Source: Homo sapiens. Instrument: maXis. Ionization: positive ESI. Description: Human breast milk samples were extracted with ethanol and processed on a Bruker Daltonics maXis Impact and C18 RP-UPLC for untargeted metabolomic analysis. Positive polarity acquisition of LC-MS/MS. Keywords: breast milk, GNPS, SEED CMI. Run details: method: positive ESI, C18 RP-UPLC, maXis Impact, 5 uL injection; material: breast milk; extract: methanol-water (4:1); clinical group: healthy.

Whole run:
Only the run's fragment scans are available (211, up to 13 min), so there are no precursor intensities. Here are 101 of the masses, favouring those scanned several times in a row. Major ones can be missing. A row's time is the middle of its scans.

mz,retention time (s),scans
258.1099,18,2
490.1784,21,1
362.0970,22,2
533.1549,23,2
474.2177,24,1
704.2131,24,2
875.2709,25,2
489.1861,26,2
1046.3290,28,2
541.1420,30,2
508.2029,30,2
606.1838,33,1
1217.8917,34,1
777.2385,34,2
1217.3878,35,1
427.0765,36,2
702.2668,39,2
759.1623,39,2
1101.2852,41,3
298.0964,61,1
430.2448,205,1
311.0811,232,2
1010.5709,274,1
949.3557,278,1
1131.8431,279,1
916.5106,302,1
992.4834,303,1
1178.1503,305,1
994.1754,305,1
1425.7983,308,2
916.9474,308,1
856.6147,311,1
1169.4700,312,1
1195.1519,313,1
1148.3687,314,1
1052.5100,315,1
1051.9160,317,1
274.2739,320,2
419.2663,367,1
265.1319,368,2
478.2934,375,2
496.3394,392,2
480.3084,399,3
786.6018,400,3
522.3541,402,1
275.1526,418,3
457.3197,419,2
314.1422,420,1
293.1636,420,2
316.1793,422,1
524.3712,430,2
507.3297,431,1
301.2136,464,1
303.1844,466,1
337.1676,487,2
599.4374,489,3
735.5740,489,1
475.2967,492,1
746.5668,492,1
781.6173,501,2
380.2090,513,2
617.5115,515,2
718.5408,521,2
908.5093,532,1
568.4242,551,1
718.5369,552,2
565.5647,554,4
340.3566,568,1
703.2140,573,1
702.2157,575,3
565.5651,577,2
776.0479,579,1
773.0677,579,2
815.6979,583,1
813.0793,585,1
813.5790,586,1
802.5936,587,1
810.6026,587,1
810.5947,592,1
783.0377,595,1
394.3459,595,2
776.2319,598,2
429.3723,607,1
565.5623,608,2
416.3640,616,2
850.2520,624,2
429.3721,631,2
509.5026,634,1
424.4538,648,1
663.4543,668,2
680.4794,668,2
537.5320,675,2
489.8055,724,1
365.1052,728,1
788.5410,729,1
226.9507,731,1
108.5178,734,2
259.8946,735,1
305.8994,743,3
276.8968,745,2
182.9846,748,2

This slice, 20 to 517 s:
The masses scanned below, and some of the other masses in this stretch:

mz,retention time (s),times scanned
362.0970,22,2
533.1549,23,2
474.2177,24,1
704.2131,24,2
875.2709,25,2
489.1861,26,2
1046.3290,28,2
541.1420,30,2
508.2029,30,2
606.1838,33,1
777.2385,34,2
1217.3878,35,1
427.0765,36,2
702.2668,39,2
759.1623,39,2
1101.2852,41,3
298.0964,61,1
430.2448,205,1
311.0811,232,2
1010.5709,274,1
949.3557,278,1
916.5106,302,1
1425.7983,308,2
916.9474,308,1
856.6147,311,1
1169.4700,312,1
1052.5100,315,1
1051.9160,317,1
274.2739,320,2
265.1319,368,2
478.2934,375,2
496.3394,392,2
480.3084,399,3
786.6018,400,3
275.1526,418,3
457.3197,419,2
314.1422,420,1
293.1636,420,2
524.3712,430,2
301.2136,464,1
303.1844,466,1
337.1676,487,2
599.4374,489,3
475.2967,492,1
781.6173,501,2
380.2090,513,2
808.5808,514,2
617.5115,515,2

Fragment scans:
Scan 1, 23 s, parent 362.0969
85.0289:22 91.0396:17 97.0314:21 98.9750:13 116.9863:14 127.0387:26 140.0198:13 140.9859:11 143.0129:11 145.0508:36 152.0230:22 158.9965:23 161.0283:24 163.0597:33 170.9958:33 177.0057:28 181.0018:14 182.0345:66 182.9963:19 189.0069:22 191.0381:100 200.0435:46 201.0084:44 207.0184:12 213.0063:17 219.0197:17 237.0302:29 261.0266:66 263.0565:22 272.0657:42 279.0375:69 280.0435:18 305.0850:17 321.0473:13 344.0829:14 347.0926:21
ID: Mass differences fit C6H10O5 to 200.0435, C6H12O6 to 182.0345. Small ions: 91.0396 C3H7O3+, 85.0289 C4H5O2+.

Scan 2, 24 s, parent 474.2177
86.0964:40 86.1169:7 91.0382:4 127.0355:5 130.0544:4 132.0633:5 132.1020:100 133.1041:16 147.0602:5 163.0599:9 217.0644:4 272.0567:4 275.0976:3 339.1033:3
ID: Small ions: 132.1020 C6H14NO2+, 86.0964 C5H12N+. Often a marker: 86.0964 (leucine or isoleucine immonium); isomers are possible.

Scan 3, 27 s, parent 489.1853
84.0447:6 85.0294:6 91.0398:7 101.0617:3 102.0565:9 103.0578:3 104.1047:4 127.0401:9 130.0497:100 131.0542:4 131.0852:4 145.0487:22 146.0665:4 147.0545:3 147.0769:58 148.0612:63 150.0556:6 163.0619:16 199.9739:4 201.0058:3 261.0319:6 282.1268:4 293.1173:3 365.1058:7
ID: Small ions: 130.0497 C5H8NO3+, 84.0447 C4H6NO+.

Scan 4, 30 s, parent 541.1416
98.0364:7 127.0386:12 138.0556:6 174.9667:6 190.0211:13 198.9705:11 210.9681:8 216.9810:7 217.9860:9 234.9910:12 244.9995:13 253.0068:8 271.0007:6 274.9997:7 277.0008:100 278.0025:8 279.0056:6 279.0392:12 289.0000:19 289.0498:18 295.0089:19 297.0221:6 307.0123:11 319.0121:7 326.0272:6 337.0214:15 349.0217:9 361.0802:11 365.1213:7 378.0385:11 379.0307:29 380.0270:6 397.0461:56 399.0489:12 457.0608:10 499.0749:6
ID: Mass differences fit C6H12O6 to 361.0802. Small ions: 138.0556 C7H8NO2+.

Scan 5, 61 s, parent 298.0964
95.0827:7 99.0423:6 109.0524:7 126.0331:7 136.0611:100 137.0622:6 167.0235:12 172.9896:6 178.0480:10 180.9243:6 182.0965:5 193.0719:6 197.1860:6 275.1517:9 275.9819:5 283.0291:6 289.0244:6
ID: Tentatively 5'-methylthioadenosine, CSCC1OC(n2cnc3c(N)ncnc32)C(O)C1O or a related isomer (C11H15N5O3S, [M+H]+). Confidence 0.54. Class: 5'-deoxyribonucleosides. This scan alone may not settle the call.
Chance of each structure for C11H15N5O3S [M+H]+:
- 5'-methylthioadenosine, CSCC1OC(n2cnc3c(N)ncnc32)C(O)C1O: 0.30
- CSC1C(O)C(CO)OC1n1cnc2c(N)ncnc21: 0.03
- not listed: 0.67
Assigned peaks:
- m/z 193.0719 C8H9N4O2+
- m/z 178.0480 C7H6N4O2+•
- m/z 136.0611 C5H6N5+

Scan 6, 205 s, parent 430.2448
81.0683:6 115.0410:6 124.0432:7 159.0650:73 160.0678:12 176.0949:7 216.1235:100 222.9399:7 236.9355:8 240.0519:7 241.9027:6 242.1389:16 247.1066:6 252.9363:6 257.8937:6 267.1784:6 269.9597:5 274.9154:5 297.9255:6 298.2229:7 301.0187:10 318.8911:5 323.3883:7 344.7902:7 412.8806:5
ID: Tentative composition C22H32N5O4+. Confidence 0.52.
Assigned peaks:
- m/z 298.2229 C14H28N5O2+
- m/z 159.0650 C7H11O4+

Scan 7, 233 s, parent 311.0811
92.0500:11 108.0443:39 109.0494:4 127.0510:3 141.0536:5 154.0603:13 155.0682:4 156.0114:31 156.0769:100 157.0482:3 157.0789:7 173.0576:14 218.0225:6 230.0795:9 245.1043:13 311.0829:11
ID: Likely Sulfadimethoxine, COc1cc(NS(=O)(=O)c2ccc(N)cc2)nc(OC)n1 (C12H14N4O4S, [M+H]+). Confidence 0.78. Class: Benzene and substituted derivatives.
Chance of each structure for C12H14N4O4S [M+H]+:
- Sulfadimethoxine, COc1cc(NS(=O)(=O)c2ccc(N)cc2)nc(OC)n1: 0.78
- sulphamoprine, COc1cc(OC)nc(NS(=O)(=O)c2ccc(N)cc2)n1: 0.09
- Sulfadoxine, COc1ncnc(NS(=O)(=O)c2ccc(N)cc2)c1OC: 0.05
- not listed: 0.08
Assigned peaks:
- m/z 311.0829 precursor
- m/z 245.1043 C12H13N4O2+
- m/z 218.0225 C6H8N3O4S+
- m/z 173.0576 C9H7N3O+•
- m/z 156.0769 C6H10N3O2+
- m/z 156.0114 C6H6NO2S+
- m/z 154.0603 C6H8N3O2+
- m/z 108.0443 C6H6NO+
- m/z 92.0500 C6H6N+

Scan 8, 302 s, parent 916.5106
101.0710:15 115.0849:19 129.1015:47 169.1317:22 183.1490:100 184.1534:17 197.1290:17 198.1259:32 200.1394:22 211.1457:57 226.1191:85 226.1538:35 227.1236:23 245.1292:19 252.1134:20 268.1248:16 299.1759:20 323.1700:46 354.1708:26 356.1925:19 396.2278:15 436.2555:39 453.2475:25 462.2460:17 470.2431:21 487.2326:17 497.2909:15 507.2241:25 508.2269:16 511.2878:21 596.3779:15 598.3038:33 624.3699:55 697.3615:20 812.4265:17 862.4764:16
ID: Mass differences fit 3 H2O to 862.4764. Small ions: 101.0710 C4H9N2O+.

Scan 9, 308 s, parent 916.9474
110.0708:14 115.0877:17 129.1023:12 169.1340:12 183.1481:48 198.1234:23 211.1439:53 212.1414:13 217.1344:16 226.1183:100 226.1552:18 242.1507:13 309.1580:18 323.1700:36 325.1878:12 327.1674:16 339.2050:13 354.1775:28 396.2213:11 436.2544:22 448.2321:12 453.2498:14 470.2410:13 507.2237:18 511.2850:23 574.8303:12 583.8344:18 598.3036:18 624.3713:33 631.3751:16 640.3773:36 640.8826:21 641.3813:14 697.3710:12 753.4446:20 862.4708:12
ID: Small ions: 169.1340 C9H17N2O+, 129.1023 C6H13N2O+, 110.0708 C5H8N3+.

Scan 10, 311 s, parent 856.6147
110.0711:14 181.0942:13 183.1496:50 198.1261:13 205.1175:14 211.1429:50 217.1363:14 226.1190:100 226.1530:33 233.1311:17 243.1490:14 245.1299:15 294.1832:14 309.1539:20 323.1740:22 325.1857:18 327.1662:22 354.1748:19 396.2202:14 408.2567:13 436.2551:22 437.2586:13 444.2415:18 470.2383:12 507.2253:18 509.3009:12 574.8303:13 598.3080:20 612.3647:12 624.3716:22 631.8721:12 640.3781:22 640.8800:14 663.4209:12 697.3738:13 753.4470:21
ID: Small ions: 110.0711 C5H8N3+.

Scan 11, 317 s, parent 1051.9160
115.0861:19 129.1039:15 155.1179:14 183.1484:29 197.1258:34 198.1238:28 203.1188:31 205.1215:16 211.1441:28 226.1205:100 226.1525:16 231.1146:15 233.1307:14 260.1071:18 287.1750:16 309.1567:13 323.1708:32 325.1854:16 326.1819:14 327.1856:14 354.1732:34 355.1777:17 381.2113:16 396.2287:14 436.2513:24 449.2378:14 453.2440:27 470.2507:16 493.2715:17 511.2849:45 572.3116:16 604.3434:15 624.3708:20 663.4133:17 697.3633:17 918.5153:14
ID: Small ions: 155.1179 C8H15N2O+, 115.0861 C5H11N2O+.

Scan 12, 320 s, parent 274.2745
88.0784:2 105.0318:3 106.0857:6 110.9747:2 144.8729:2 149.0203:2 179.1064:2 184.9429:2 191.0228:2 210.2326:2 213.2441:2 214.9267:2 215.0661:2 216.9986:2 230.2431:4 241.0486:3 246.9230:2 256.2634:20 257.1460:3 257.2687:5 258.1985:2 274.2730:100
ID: Composition C16H36NO2+; not identified further.

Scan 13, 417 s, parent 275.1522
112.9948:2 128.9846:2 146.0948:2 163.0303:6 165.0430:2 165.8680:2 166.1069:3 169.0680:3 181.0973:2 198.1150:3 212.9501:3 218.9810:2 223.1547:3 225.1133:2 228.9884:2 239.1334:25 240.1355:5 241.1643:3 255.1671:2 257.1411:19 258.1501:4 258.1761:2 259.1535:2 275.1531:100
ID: Mass differences fit H2O to 257.1411, H2S to 241.1643.

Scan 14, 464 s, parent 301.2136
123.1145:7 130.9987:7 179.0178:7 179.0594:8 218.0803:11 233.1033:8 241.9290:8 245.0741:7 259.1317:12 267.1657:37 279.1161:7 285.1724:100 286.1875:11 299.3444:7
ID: Tentative composition C18H30NaO2+. This scan alone may not settle the call. Much of the strong signal is not assigned to this ion.

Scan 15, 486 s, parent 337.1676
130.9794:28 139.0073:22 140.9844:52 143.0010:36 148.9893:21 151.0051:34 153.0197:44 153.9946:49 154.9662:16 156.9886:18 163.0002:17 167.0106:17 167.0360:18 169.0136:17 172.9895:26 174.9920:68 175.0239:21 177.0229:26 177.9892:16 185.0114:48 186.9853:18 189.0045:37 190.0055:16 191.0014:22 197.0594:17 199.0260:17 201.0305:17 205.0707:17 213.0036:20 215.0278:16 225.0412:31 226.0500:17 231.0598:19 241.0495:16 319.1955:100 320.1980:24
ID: Likely metal adduct ion. This scan alone may not settle the call. Confidence 0.69.

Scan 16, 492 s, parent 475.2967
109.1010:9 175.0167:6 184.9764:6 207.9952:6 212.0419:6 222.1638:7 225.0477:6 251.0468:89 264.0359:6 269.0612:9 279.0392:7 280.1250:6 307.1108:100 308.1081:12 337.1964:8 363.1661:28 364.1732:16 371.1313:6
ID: Tentatively bis(2,4-ditert-butylphenyl) hydrogen phosphate, CC(C)(C)c1ccc(OP(=O)(O)Oc2ccc(C(C)(C)C)cc2C(C)(C)C)c(C(C)(C)C)c1 (C28H43O4P, [M+H]+). Confidence 0.54. Class: Organic phosphoric acids and derivatives. This scan alone may not settle the call.
Chance of each structure for C28H43O4P [M+H]+:
- bis(2,4-ditert-butylphenyl) hydrogen phosphate, CC(C)(C)c1ccc(OP(=O)(O)Oc2ccc(C(C)(C)C)cc2C(C)(C)C)c(C(C)(C)C)c1: 0.54
- not listed: 0.46
Assigned peaks:
- m/z 307.1108 C16H20O4P+
- m/z 251.0468 C12H12O4P+
- m/z 109.1010 C8H13+

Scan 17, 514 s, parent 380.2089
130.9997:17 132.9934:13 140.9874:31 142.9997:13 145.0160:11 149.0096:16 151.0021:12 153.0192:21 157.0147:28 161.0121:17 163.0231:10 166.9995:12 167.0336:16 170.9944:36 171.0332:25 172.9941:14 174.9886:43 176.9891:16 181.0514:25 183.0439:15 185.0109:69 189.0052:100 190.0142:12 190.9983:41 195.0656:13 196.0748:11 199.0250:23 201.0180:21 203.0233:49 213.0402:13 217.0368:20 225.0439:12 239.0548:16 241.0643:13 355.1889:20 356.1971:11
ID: Likely metal adduct ion. Confidence 0.60.

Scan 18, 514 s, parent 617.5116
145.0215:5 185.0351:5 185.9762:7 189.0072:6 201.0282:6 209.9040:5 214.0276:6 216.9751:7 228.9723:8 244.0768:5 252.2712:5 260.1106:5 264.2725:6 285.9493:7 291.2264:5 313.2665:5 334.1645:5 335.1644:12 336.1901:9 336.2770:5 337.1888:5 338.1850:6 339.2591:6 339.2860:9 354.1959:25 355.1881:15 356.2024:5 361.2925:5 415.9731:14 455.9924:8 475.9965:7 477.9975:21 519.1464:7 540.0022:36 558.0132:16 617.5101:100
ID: Tentative composition C37H70NaO5+. This scan alone may not settle the call. Much of the strong signal is not assigned to this ion.

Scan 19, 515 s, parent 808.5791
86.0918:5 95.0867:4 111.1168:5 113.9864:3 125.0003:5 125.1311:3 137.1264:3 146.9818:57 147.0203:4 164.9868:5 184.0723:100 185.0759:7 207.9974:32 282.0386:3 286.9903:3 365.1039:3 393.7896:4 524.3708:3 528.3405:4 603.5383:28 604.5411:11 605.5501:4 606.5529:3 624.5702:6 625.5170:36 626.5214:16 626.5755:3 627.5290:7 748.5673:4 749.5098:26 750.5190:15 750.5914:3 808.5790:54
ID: Tentative composition C44H84NNaO8P+. Confidence 0.81. Class: Glycerophospholipids. This scan alone may not settle the call.
Assigned peaks:
- m/z 808.5790 precursor
- m/z 750.5190 C41H76NaO8P+•
- m/z 749.5098 C41H75NaO8P+
- m/z 603.5383 C42H69NO+•
- m/z 207.9974 C3H8NNaO6P+
- m/z 146.9818 C2H5NaO4P+
- m/z 111.1168 C8H15+

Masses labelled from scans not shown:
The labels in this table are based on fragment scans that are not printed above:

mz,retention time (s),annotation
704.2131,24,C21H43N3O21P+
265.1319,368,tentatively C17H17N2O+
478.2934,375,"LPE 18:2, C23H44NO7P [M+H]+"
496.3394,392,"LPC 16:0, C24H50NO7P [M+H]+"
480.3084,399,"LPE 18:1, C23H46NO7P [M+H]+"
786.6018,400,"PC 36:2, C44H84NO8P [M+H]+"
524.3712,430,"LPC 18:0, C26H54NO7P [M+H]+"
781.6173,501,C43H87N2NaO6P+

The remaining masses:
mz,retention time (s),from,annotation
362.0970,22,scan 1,unlabelled
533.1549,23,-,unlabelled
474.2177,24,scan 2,unlabelled
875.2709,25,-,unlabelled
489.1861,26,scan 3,unlabelled
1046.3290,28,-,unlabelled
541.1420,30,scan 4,unlabelled
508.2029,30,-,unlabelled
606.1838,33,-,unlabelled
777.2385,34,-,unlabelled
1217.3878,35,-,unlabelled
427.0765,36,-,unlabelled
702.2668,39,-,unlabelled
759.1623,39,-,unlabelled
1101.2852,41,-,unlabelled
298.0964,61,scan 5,"tentatively 5'-methylthioadenosine or an isomer, C11H15N5O3S [M+H]+"
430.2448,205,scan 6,tentatively C22H32N5O4+
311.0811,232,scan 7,"likely Sulfadimethoxine, C12H14N4O4S [M+H]+, often an added standard"
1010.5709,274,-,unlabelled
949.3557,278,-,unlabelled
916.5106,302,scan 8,unlabelled
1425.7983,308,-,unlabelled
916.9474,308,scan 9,unlabelled
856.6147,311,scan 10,unlabelled
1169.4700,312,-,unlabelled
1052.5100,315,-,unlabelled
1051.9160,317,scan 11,unlabelled
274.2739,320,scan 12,probably C16H36NO2+
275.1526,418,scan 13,unlabelled
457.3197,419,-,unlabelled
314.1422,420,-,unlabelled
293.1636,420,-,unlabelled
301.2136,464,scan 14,tentatively C18H30NaO2+ (the spectrum may be mixed)
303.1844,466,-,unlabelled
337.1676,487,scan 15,probably a metal adduct ion
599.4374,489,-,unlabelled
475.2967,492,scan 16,"tentatively bis(2,4-ditert-butylphenyl) hydrogen phosphate, C28H43O4P [M+H]+, usually a lab contaminant"
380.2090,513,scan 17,probably a metal adduct ion
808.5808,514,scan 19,tentatively C44H84NNaO8P+
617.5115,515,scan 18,tentatively C37H70NaO5+ (the spectrum may be mixed)